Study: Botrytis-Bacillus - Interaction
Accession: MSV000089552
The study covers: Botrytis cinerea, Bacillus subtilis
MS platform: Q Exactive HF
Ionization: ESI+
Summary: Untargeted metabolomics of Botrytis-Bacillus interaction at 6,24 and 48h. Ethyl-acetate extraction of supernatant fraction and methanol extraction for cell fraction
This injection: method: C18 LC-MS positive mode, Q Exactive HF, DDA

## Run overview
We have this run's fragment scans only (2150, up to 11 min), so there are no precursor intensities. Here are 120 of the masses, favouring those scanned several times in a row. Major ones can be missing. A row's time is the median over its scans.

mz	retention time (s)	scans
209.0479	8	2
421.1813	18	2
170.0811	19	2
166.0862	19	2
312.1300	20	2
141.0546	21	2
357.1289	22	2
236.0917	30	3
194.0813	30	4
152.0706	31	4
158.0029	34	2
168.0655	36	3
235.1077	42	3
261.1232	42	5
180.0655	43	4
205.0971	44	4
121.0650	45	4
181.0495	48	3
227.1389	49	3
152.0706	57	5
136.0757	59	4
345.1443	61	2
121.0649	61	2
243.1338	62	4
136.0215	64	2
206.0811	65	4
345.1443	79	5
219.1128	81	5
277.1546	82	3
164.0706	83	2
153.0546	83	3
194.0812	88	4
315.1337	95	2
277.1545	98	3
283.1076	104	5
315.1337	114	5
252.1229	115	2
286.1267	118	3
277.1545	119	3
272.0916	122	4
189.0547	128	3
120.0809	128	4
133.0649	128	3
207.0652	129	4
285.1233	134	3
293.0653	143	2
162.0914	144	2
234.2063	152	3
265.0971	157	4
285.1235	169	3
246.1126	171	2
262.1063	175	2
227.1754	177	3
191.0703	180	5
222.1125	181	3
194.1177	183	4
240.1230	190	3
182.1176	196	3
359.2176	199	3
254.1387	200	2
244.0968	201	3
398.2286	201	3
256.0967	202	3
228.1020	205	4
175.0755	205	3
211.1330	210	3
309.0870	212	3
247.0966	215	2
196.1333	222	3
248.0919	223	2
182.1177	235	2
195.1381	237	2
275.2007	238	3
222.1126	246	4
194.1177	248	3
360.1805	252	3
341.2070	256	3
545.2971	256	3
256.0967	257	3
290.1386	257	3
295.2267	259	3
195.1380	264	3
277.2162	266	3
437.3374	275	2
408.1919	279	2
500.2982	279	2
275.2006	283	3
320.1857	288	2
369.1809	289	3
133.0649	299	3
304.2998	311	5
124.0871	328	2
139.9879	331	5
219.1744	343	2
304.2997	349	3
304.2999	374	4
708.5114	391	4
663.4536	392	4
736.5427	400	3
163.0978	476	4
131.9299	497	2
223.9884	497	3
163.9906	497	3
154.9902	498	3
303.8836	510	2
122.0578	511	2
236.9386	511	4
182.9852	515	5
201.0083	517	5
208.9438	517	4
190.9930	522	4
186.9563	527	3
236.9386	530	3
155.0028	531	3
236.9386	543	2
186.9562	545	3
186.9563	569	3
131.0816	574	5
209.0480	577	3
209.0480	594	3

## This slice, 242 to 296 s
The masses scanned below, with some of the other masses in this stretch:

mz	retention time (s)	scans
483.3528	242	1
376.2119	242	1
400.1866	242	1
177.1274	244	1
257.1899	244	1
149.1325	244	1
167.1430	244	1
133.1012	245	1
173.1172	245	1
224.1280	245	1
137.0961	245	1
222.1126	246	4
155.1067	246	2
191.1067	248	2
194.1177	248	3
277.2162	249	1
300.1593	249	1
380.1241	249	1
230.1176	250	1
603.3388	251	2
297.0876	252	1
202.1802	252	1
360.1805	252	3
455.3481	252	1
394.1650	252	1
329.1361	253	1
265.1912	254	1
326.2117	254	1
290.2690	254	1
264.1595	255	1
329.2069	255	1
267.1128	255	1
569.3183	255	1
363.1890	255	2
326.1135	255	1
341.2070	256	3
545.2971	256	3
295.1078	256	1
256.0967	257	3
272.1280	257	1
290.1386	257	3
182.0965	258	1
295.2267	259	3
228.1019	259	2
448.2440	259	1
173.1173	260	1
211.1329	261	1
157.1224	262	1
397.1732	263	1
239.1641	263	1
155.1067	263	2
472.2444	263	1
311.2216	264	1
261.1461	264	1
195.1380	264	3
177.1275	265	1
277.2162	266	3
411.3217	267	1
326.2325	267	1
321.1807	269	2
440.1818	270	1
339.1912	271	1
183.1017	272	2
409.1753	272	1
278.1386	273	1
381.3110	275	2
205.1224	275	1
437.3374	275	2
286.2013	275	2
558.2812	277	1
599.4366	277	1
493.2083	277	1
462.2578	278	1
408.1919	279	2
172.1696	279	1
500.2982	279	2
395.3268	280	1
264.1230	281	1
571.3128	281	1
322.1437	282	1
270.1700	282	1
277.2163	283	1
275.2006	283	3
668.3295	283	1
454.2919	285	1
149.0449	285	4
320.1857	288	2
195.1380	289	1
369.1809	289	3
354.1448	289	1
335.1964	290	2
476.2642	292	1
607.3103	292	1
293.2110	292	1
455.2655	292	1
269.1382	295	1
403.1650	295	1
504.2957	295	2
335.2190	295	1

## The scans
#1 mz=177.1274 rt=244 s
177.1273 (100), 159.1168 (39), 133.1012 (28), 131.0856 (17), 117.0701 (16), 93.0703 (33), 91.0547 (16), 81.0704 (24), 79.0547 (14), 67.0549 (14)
Composition C12H17O+; not identified further. (p = 1.00).
Peak formulas, by exact mass: 67.0549: C5H7+; 79.0547: C6H7+ (loss of C6H10O); 81.0704: C6H9+ (loss of C6H8O); 91.0547: C7H7+ (loss of C5H10O); 93.0703: C7H9+ (loss of C5H8O); 117.0701: C9H9+ (loss of C3H8O); 131.0856: C10H11+ (loss of C2H6O); 133.1012: C10H13+ (loss of C2H4O); 159.1168: C12H15+ (loss of H2O); 177.1273: C12H17O+ precursor

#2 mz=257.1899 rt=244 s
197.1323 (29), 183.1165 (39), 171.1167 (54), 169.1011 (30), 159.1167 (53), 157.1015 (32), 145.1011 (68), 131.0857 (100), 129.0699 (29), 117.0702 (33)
Composition C18H25O+; not identified further. (p = 1.00).
Peak formulas, by exact mass: 117.0702: C9H9+; 129.0699: C10H9+; 131.0857: C10H11+; 145.1011: C11H13+; 157.1015: C12H13+; 159.1167: C12H15+ (loss of C6H10O); 169.1011: C13H13+ (loss of C5H12O); 171.1167: C13H15+ (loss of C5H10O); 183.1165: C14H15+ (loss of C4H10O); 197.1323: C15H17+ (loss of C3H8O)

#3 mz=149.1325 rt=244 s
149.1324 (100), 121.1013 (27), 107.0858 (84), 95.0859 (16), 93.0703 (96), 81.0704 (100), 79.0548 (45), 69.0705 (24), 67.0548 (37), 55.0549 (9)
Composition C11H17+; not identified further. (p = 1.00).
Peak formulas, by exact mass: 55.0549: C4H7+ (loss of C7H10); 67.0548: C5H7+ (loss of C6H10); 69.0705: C5H9+ (loss of C6H8); 79.0548: C6H7+ (loss of C5H10); 81.0704: C6H9+ (loss of C5H8); 93.0703: C7H9+ (loss of C4H8); 95.0859: C7H11+ (loss of C4H6); 107.0858: C8H11+ (loss of C3H6); 121.1013: C9H13+ (loss of C2H4); 149.1324: C11H17+ precursor

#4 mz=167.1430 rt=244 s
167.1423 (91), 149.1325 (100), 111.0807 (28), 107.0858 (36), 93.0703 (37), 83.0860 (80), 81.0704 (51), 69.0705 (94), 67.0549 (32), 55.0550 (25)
Composition C11H19O+; not identified further. (p = 1.00).
Peak formulas, by exact mass: 55.0550: C4H7+; 67.0549: C5H7+; 69.0705: C5H9+ (loss of C6H10O); 81.0704: C6H9+ (loss of C5H10O); 83.0860: C6H11+ (loss of C5H8O); 93.0703: C7H9+ (loss of C4H10O); 107.0858: C8H11+ (loss of C3H8O); 111.0807: C7H11O+ (loss of C4H8); 149.1325: C11H17+ (loss of H2O); 167.1423: C11H19O+ precursor

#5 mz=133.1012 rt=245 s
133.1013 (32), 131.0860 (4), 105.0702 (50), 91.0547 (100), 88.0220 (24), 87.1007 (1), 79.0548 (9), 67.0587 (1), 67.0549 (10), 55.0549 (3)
Composition C10H13+; not identified further. (p = 1.00).
Peak formulas, by exact mass: 67.0549: C5H7+ (loss of C5H6); 79.0548: C6H7+ (loss of C4H6); 91.0547: C7H7+ (loss of C3H6); 105.0702: C8H9+ (loss of C2H4); 133.1013: C10H13+ precursor

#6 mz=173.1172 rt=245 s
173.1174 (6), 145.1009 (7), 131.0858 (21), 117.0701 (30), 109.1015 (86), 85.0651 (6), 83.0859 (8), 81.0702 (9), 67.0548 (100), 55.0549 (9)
Composition C9H17O3+; not identified further. (p = 1.00).
Peak formulas, by exact mass: 55.0549: C4H7+; 67.0548: C5H7+; 81.0702: C6H9+ (loss of C3H8O3); 83.0859: C6H11+ (loss of C3H6O3); 85.0651: C5H9O+ (loss of C4H8O2); 109.1015: C8H13+ (loss of CH2O2 + H2O); 173.1174: C9H17O3+ precursor

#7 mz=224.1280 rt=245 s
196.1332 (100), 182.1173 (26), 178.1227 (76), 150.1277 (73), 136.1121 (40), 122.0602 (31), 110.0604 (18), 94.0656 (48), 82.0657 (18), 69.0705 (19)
Composition C12H18NO3+; not identified further. (p = 1.00). Class: Carboxylic acids and derivatives.
Peak formulas, by exact mass: 69.0705: C5H9+; 82.0657: C5H8N+; 94.0656: C6H8N+; 110.0604: C6H8NO+; 122.0602: C7H8NO+; 136.1121: C9H14N+ (loss of C3H4O3); 150.1277: C10H16N+ (loss of C2H2O3); 178.1227: C11H16NO+ (loss of CH2O2); 182.1173: C10H16NO2+ (loss of C2H2O); 196.1332: C11H18NO2+ (loss of CO)

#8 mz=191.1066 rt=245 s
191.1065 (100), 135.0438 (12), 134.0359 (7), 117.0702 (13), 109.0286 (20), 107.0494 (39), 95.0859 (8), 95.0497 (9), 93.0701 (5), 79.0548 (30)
Composition C12H15O2+; not identified further. (p = 0.99).
Peak formulas, by exact mass: 79.0548: C6H7+; 93.0701: C7H9+ (loss of C5H6O2); 95.0497: C6H7O+ (loss of C6H8O); 95.0859: C7H11+ (loss of C5H4O2); 107.0494: C7H7O+ (loss of C5H8O); 109.0286: C6H5O2+ (loss of C6H10); 117.0702: C9H9+ (loss of C3H6O2); 134.0359: C8H6O2+•; 135.0438: C8H7O2+ (loss of C4H8); 191.1065: C12H15O2+ precursor

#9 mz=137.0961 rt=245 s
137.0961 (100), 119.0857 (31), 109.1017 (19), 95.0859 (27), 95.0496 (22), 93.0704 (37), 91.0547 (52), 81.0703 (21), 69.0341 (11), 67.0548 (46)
Composition C9H13O+; not identified further. (p = 0.99).
Peak formulas, by exact mass: 67.0548: C5H7+ (loss of C4H6O); 69.0341: C4H5O+ (loss of C5H8); 81.0703: C6H9+ (loss of C3H4O); 91.0547: C7H7+ (loss of C2H6O); 93.0704: C7H9+ (loss of C2H4O); 95.0496: C6H7O+ (loss of C3H6); 95.0859: C7H11+ (loss of C2H2O); 109.1017: C8H13+ (loss of CO); 119.0857: C9H11+ (loss of H2O); 137.0961: C9H13O+ precursor

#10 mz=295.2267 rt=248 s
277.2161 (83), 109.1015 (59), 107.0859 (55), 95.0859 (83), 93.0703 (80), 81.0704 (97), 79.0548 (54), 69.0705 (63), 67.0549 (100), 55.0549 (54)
Composition C18H31O3+; not identified further. (p = 1.00).
Peak formulas, by exact mass: 55.0549: C4H7+; 67.0549: C5H7+; 69.0705: C5H9+; 79.0548: C6H7+; 81.0704: C6H9+; 93.0703: C7H9+; 95.0859: C7H11+; 107.0859: C8H11+; 109.1015: C8H13+; 277.2161: C18H29O2+ (loss of H2O)

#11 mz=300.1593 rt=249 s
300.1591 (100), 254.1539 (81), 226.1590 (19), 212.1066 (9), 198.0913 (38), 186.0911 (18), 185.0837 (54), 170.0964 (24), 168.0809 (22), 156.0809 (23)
Composition C18H22NO3+; not identified further. (p = 1.00). Class: Carboxylic acids and derivatives.
Peak formulas, by exact mass: 156.0809: C11H10N+; 168.0809: C12H10N+; 170.0964: C12H12N+; 185.0837: C12H11NO+•; 186.0911: C12H12NO+; 198.0913: C13H12NO+; 212.1066: C14H14NO+ (loss of C4H8O2); 226.1590: C16H20N+ (loss of C2H2O3); 254.1539: C17H20NO+ (loss of CH2O2); 300.1591: C18H22NO3+ precursor

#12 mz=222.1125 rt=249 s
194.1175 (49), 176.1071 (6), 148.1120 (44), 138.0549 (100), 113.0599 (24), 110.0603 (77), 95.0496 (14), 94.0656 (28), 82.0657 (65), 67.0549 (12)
Likely formula C12H15NO3 ([M+H]+, ion C12H16NO3+). (p = 0.80).
Chance of each structure for C12H15NO3 [M+H]+: CCC(C)C1C(=O)OCc2ccc(C=O)n21 24%; Cc1ccc(C=O)n1C1C(=O)OC(C)C1C (in silico) 3%; none of these 73%
Peak formulas, by exact mass: 67.0549: C5H7+; 82.0657: C5H8N+; 94.0656: C6H8N+; 95.0496: C6H7O+; 110.0603: C6H8NO+; 113.0599: C6H9O2+; 138.0549: C7H8NO2+ (loss of C5H8O); 148.1120: C10H14N+ (loss of C2H2O3); 176.1071: C11H14NO+ (loss of CH2O2); 194.1175: C11H16NO2+ (loss of CO)

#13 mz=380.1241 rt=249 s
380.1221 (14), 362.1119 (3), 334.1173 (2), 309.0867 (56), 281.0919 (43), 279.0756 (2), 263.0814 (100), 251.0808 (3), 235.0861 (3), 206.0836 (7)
Likely formula C20H17N3O5 ([M+H]+, ion C20H18N3O5+). (p = 0.99).
Chance of each structure for C20H17N3O5 [M+H]+: CC(NC(=O)c1cc2c([nH]c3ccccc32)c(-c2ccc(CO)o2)n1)C(=O)O (in silico) 20%; none of these 80%
Peak formulas, by exact mass: 263.0814: C16H11N2O2+; 281.0919: C16H13N2O3+ (loss of C4H5NO2); 309.0867: C17H13N2O4+ (loss of C3H5NO); 380.1221: C20H18N3O5+ precursor

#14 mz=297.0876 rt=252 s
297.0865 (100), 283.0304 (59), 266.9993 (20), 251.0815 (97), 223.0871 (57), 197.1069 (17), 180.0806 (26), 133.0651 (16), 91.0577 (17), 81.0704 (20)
Composition C16H13N2O4+; not identified further. (p = 0.97).
Peak formulas, by exact mass: 133.0651: C9H9O+; 180.0806: C13H10N+; 197.1069: C13H13N2+ (loss of C3O4); 223.0871: C14H11N2O+ (loss of C2H2O3); 251.0815: C15H11N2O2+ (loss of CH2O2); 297.0865: C16H13N2O4+ precursor

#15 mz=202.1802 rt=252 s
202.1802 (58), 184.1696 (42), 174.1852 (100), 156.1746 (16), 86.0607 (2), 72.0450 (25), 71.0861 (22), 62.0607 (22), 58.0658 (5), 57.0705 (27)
Likely formula C11H23NO2 ([M+H]+, ion C11H24NO2+). (p = 0.99). Class: Carboxylic acids and derivatives.
Chance of each structure for C11H23NO2 [M+H]+: CCCCCCCCN(C=O)CCO (in silico) 19%; none of these 81%
Peak formulas, by exact mass: 57.0705: C4H9+; 58.0658: C3H8N+; 62.0607: C2H8NO+; 71.0861: C5H11+; 72.0450: C3H6NO+; 156.1746: C10H22N+ (loss of CH2O2); 174.1852: C10H24NO+ (loss of CO); 184.1696: C11H22NO+ (loss of H2O); 202.1802: C11H24NO2+ precursor

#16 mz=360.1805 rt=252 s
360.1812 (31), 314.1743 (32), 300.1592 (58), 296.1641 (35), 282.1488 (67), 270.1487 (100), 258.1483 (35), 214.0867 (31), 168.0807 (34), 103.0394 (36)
Likely formula C20H25NO5 ([M+H]+, ion C20H26NO5+). (p = 0.99).
Peak formulas, by exact mass: 103.0394: C4H7O3+; 168.0807: C12H10N+; 214.0867: C13H12NO2+; 270.1487: C17H20NO2+ (loss of C3H6O3); 282.1488: C18H20NO2+ (loss of C2H6O3); 300.1592: C18H22NO3+ (loss of C2H4O2); 360.1812: C20H26NO5+ precursor

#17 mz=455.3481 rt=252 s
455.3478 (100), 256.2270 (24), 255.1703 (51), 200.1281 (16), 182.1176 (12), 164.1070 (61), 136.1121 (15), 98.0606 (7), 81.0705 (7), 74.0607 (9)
Composition C25H47N2O5+; not identified further. (p = 0.98).
Peak formulas, by exact mass: 74.0607: C3H8NO+; 81.0705: C6H9+; 98.0606: C5H8NO+; 136.1121: C9H14N+; 164.1070: C10H14NO+; 182.1176: C10H16NO2+; 200.1281: C10H18NO3+; 255.1703: C13H23N2O3+; 256.2270: C15H30NO2+; 455.3478: C25H47N2O5+ precursor

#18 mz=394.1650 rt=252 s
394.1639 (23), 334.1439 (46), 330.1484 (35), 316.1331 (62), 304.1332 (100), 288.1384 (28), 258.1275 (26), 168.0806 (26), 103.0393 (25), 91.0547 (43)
Likely formula C23H23NO5 ([M+H]+, ion C23H24NO5+). (p = 0.75).
Peak formulas, by exact mass: 91.0547: C7H7+; 103.0393: C4H7O3+; 168.0806: C12H10N+; 258.1275: C19H16N+; 288.1384: C20H18NO+; 304.1332: C20H18NO2+ (loss of C3H6O3); 316.1331: C21H18NO2+ (loss of C2H6O3); 334.1439: C21H20NO3+ (loss of C2H4O2); 394.1639: C23H24NO5+ precursor

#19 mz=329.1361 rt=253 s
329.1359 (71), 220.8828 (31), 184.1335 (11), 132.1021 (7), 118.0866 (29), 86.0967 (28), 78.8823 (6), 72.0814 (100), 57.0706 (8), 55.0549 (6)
Fragments with one fitting formula: 132.1021 C6H14NO2+, 118.0866 C5H12NO2+, 86.0967 C5H12N+, 72.0814 C4H10N+. No confident formula. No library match.

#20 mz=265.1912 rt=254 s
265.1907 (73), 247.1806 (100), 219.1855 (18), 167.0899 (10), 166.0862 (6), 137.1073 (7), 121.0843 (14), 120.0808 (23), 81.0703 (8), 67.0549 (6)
Composition C15H25N2O2+; not identified further. (p = 1.00).
Peak formulas, by exact mass: 67.0549: C5H7+; 81.0703: C6H9+; 120.0808: C8H10N+; 137.1073: C8H13N2+; 166.0862: C9H12NO2+ (loss of C6H13N); 219.1855: C14H23N2+ (loss of CH2O2); 247.1806: C15H23N2O+ (loss of H2O); 265.1907: C15H25N2O2+ precursor

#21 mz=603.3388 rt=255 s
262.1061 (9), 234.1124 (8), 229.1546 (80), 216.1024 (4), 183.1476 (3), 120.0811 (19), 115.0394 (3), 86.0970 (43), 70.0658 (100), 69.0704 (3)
Composition C31H47N4O8+; not identified further. (p = 0.98). Class: Polypeptides.
Peak formulas, by exact mass: 70.0658: C4H8N+; 86.0970: C5H12N+; 120.0811: C8H10N+; 229.1546: C11H21N2O3+; 234.1124: C13H16NO3+

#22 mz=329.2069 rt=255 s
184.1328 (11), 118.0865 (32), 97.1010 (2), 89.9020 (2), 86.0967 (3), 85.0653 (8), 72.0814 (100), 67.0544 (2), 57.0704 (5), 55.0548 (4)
Likely formula C16H28N2O5 ([M+H]+, ion C16H29N2O5+). (p = 0.97). Class: Carboxylic acids and derivatives.
Chance of each structure for C16H28N2O5 [M+H]+: CC(C)CC(=O)C(=O)NC(C(=O)NC(C(=O)O)C(C)C)C(C)C (in silico) 10%; none of these 90%
Peak formulas, by exact mass: 57.0704: C4H9+; 72.0814: C4H10N+; 85.0653: C5H9O+; 118.0865: C5H12NO2+; 184.1328: C10H18NO2+

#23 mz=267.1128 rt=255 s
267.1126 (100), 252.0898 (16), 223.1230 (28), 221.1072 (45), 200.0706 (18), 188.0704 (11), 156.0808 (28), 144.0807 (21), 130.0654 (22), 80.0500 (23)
Composition C16H15N2O2+; not identified further. (p = 1.00).
Peak formulas, by exact mass: 80.0500: C5H6N+; 130.0654: C9H8N+; 144.0807: C10H10N+; 156.0808: C11H10N+; 188.0704: C11H10NO2+ (loss of C5H5N); 200.0706: C12H10NO2+ (loss of C4H5N); 221.1072: C15H13N2+ (loss of CH2O2); 223.1230: C15H15N2+ (loss of CO2); 252.0898: C15H12N2O2+•; 267.1126: C16H15N2O2+ precursor

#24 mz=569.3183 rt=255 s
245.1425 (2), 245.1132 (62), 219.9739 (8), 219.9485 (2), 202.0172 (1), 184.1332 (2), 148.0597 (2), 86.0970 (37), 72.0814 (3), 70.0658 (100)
Composition C27H45N4O9+; not identified further. (p = 0.94).
Peak formulas, by exact mass: 70.0658: C4H8N+; 86.0970: C5H12N+; 245.1132: C10H17N2O5+

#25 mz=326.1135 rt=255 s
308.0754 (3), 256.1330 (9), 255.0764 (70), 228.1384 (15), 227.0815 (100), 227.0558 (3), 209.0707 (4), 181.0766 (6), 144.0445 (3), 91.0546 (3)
Likely formula C17H15N3O4 ([M+H]+, ion C17H16N3O4+). (p = 1.00). Class: Harmala alkaloids.
Chance of each structure for C17H15N3O4 [M+H]+: CC(=O)c1nc(C(=O)NC(C)C(=O)O)cc2c1[nH]c1ccccc12 (in silico) 21%; none of these 79%
Peak formulas, by exact mass: 181.0766: C12H9N2+; 227.0815: C13H11N2O2+ (loss of C4H5NO2); 255.0764: C14H11N2O3+ (loss of C3H5NO)

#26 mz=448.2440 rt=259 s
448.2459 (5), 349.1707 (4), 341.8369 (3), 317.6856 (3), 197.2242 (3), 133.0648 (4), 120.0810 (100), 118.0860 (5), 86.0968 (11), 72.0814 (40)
Likely formula C23H33N3O6 ([M+H]+, ion C23H34N3O6+). (p = 0.95).
Peak formulas, by exact mass: 72.0814: C4H10N+; 86.0968: C5H12N+; 118.0860: C5H12NO2+; 120.0810: C8H10N+; 448.2459: C23H34N3O6+ precursor

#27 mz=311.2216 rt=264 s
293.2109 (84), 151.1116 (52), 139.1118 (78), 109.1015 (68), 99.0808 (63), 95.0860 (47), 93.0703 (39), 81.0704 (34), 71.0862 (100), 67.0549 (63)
Composition C18H31O4+; not identified further. (p = 1.00).
Peak formulas, by exact mass: 67.0549: C5H7+; 71.0862: C5H11+; 81.0704: C6H9+; 93.0703: C7H9+; 95.0860: C7H11+; 99.0808: C6H11O+; 109.1015: C8H13+; 139.1118: C9H15O+; 151.1116: C10H15O+; 293.2109: C18H29O3+ (loss of H2O)

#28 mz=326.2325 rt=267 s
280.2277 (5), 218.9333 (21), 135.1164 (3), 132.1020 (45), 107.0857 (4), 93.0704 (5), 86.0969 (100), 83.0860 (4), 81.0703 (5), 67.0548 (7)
Likely formula C18H31NO4 ([M+H]+, ion C18H32NO4+). (p = 0.86).
Peak formulas, by exact mass: 67.0548: C5H7+; 81.0703: C6H9+; 83.0860: C6H11+; 86.0969: C5H12N+; 93.0704: C7H9+; 107.0857: C8H11+; 132.1020: C6H14NO2+; 280.2277: C17H30NO2+ (loss of CH2O2)

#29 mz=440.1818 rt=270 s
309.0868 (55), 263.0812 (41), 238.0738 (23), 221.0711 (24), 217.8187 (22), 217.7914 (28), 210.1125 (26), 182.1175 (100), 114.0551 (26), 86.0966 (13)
Likely formula C23H25N3O6 ([M+H]+, ion C23H26N3O6+). (p = 0.93).
Peak formulas, by exact mass: 86.0966: C5H12N+; 114.0551: C5H8NO2+; 182.1175: C10H16NO2+; 210.1125: C11H16NO3+; 221.0711: C14H9N2O+; 238.0738: C14H10N2O2+•; 263.0812: C16H11N2O2+; 309.0868: C17H13N2O4+

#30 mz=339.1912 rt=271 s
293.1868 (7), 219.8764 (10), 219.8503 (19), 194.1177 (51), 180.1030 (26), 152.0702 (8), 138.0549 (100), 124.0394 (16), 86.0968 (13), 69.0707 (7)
Likely formula C17H26N2O5 ([M+H]+, ion C17H27N2O5+). (p = 0.96). Class: Carboxylic acids and derivatives.
Peak formulas, by exact mass: 69.0707: C5H9+; 86.0968: C5H12N+; 124.0394: C6H6NO2+; 138.0549: C7H8NO2+; 152.0702: C8H10NO2+; 180.1030: C10H14NO2+; 194.1177: C11H16NO2+; 293.1868: C16H25N2O3+ (loss of CH2O2)

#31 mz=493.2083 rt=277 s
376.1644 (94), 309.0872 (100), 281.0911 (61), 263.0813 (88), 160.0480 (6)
Likely formula C26H28N4O6 ([M+H]+, ion C26H29N4O6+). (p = 0.97).
Peak formulas, by exact mass: 263.0813: C16H11N2O2+; 309.0872: C17H13N2O4+; 376.1644: C19H24N2O6+•

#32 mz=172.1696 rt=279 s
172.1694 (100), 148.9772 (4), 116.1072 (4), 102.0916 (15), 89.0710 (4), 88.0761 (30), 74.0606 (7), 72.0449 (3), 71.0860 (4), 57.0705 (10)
Likely formula C10H21NO ([M+H]+, ion C10H22NO+). (p = 0.97).
Chance of each structure for C10H21NO [M+H]+: Decanamide, CCCCCCCCCC(N)=O 49%; none of these 51%
Peak formulas, by exact mass: 57.0705: C4H9+; 71.0860: C5H11+; 72.0449: C3H6NO+; 74.0606: C3H8NO+ (loss of C7H14); 88.0761: C4H10NO+ (loss of C6H12); 102.0916: C5H12NO+ (loss of C5H10); 116.1072: C6H14NO+ (loss of C4H8); 172.1694: C10H22NO+ precursor

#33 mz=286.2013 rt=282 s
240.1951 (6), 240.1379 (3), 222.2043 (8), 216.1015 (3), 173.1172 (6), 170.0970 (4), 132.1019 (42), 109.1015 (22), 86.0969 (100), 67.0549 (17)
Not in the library, but it fragments like 3-hydroxydecanoyl leucine (CCCCCCCC(O)CC(=O)NC(CC(C)C)C(=O)O) offset by -16.0313 = -CH4. Ion C15H28NO4+, neutral C15H27NO4. The scaffold is a hypothesis.
Peak formulas, by exact mass: 67.0549: C5H7+; 86.0969: C5H12N+; 109.1015: C8H13+; 132.1019: C6H14NO2+

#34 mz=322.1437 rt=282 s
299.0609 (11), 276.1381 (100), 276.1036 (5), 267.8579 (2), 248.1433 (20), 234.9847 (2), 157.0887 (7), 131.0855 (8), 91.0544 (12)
Likely formula C20H19NO3 ([M+H]+, ion C20H20NO3+). (p = 0.94).
Peak formulas, by exact mass: 91.0544: C7H7+; 131.0855: C10H11+; 248.1433: C18H18N+ (loss of C2H2O3); 276.1381: C19H18NO+ (loss of CH2O2)

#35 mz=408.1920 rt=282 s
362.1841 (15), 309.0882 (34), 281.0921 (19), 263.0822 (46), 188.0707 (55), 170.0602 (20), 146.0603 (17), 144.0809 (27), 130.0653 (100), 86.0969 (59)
Likely formula C23H25N3O4 ([M+H]+, ion C23H26N3O4+). (p = 0.88).
Peak formulas, by exact mass: 86.0969: C5H12N+; 130.0653: C9H8N+; 144.0809: C10H10N+; 146.0603: C9H8NO+; 170.0602: C11H8NO+; 188.0707: C11H10NO2+; 263.0822: C16H11N2O2+; 281.0921: C16H13N2O3+; 309.0882: C17H13N2O4+ (loss of C6H13N)

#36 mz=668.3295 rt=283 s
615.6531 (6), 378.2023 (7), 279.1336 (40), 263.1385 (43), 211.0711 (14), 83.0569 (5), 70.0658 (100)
Likely formula C34H45N5O9 ([M+H]+, ion C34H46N5O9+). (p = 0.76).
Peak formulas, by exact mass: 70.0658: C4H8N+; 211.0711: C9H11N2O4+; 263.1385: C12H17N5O2+•; 279.1336: C14H19N2O4+; 378.2023: C19H28N3O5+

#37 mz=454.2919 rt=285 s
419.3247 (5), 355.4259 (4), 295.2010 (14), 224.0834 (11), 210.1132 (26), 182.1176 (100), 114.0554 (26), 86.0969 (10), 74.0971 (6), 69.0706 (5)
Fragments with one fitting formula: 114.0554 C5H8NO2+, 86.0969 C5H12N+. Formula candidates: C21H45NO7P+ 0.18. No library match.

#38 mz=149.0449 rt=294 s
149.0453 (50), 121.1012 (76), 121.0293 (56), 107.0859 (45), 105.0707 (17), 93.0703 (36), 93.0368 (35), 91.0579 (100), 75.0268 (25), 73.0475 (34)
No confident formula. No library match.

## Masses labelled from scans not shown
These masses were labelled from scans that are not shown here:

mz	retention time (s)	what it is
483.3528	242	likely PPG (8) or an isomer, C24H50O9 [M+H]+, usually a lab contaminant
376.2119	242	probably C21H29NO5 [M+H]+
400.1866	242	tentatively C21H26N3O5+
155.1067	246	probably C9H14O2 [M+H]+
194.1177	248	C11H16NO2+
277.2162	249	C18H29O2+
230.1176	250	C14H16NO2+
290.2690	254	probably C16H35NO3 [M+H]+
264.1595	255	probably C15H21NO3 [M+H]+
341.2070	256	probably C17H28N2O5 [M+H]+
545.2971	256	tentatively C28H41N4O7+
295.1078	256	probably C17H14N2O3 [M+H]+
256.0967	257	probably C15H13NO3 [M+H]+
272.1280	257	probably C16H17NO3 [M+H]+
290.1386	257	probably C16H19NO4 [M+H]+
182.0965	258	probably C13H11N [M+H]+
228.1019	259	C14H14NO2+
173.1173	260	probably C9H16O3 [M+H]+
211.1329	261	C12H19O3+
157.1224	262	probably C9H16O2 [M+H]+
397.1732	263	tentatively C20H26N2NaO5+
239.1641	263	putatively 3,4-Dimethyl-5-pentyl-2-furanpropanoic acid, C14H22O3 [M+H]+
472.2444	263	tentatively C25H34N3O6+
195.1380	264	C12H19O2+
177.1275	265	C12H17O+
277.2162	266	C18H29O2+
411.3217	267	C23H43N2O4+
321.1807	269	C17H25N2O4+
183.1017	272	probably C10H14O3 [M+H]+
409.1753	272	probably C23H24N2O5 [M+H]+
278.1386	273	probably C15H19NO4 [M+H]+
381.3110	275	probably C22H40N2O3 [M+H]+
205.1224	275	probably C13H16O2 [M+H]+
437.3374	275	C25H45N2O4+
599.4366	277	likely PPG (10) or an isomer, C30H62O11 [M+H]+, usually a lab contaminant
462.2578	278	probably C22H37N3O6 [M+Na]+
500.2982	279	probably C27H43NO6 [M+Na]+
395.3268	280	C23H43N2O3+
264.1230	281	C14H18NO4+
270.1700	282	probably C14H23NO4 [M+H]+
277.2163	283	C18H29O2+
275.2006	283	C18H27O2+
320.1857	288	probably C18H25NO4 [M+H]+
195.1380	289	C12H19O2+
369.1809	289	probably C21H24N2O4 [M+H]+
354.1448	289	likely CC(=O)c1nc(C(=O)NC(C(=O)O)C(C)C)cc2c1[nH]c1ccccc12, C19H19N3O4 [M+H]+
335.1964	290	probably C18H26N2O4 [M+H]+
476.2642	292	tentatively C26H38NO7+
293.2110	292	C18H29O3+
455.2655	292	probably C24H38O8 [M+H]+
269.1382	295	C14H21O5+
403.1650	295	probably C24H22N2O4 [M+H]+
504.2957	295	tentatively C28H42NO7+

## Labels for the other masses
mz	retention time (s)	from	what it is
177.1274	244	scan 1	C12H17O+
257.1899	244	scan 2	C18H25O+
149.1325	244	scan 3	C11H17+
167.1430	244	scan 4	C11H19O+
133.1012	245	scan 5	C10H13+
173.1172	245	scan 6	C9H17O3+
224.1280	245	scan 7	C12H18NO3+
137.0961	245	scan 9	C9H13O+
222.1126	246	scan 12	probably C12H15NO3 [M+H]+
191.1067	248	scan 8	C12H15O2+
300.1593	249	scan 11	C18H22NO3+
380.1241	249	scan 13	probably C20H17N3O5 [M+H]+
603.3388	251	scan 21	C31H47N4O8+
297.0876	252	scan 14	C16H13N2O4+
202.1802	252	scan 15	probably C11H23NO2 [M+H]+
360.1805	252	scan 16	probably C20H25NO5 [M+H]+
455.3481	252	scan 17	C25H47N2O5+
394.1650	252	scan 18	probably C23H23NO5 [M+H]+
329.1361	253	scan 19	unassigned
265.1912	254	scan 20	C15H25N2O2+
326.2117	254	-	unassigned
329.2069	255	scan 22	probably C16H28N2O5 [M+H]+
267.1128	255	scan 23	C16H15N2O2+
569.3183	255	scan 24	C27H45N4O9+
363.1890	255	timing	probably [M+Na]+ of the molecule that gives 341.2070 (C17H28N2O5)
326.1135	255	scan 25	probably C17H15N3O4 [M+H]+
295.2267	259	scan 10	C18H31O3+
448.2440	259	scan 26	probably C23H33N3O6 [M+H]+
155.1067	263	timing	probably [M+H-H2O]+ of the molecule that gives 173.1173 (C9H16O3)
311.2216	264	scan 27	C18H31O4+
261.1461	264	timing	probably [M+Na]+ of the molecule that gives 239.1641 (putatively 3,4-Dimethyl-5-pentyl-2-furanpropanoic acid)
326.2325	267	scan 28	probably C18H31NO4 [M+H]+
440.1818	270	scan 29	probably C23H25N3O6 [M+H]+
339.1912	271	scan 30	probably C17H26N2O5 [M+H]+
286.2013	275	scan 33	C15H28NO4+
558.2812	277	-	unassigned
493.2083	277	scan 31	probably C26H28N4O6 [M+H]+
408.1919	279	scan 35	probably C23H25N3O4 [M+H]+
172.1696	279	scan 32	probably C10H21NO [M+H]+
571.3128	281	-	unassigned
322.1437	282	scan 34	probably C20H19NO3 [M+H]+
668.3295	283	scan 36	probably C34H45N5O9 [M+H]+
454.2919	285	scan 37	unassigned
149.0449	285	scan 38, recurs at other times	unassigned (perhaps background, or a peak's tail)
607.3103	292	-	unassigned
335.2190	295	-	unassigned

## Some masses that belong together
- At 256 s, 2 masses probably come from one molecule, C17H28N2O5: 341.2070 [M+H]+ and 363.1890 [M+Na]+.
- At 260 s, 2 masses probably come from one molecule, C9H16O3: 173.1173 [M+H]+ and 155.1067 [M+H-H2O]+.
- At 263 s, 2 masses probably come from one molecule, putatively 3,4-Dimethyl-5-pentyl-2-furanpropanoic acid (C14H22O3): 239.1641 [M+H]+ and 261.1461 [M+Na]+.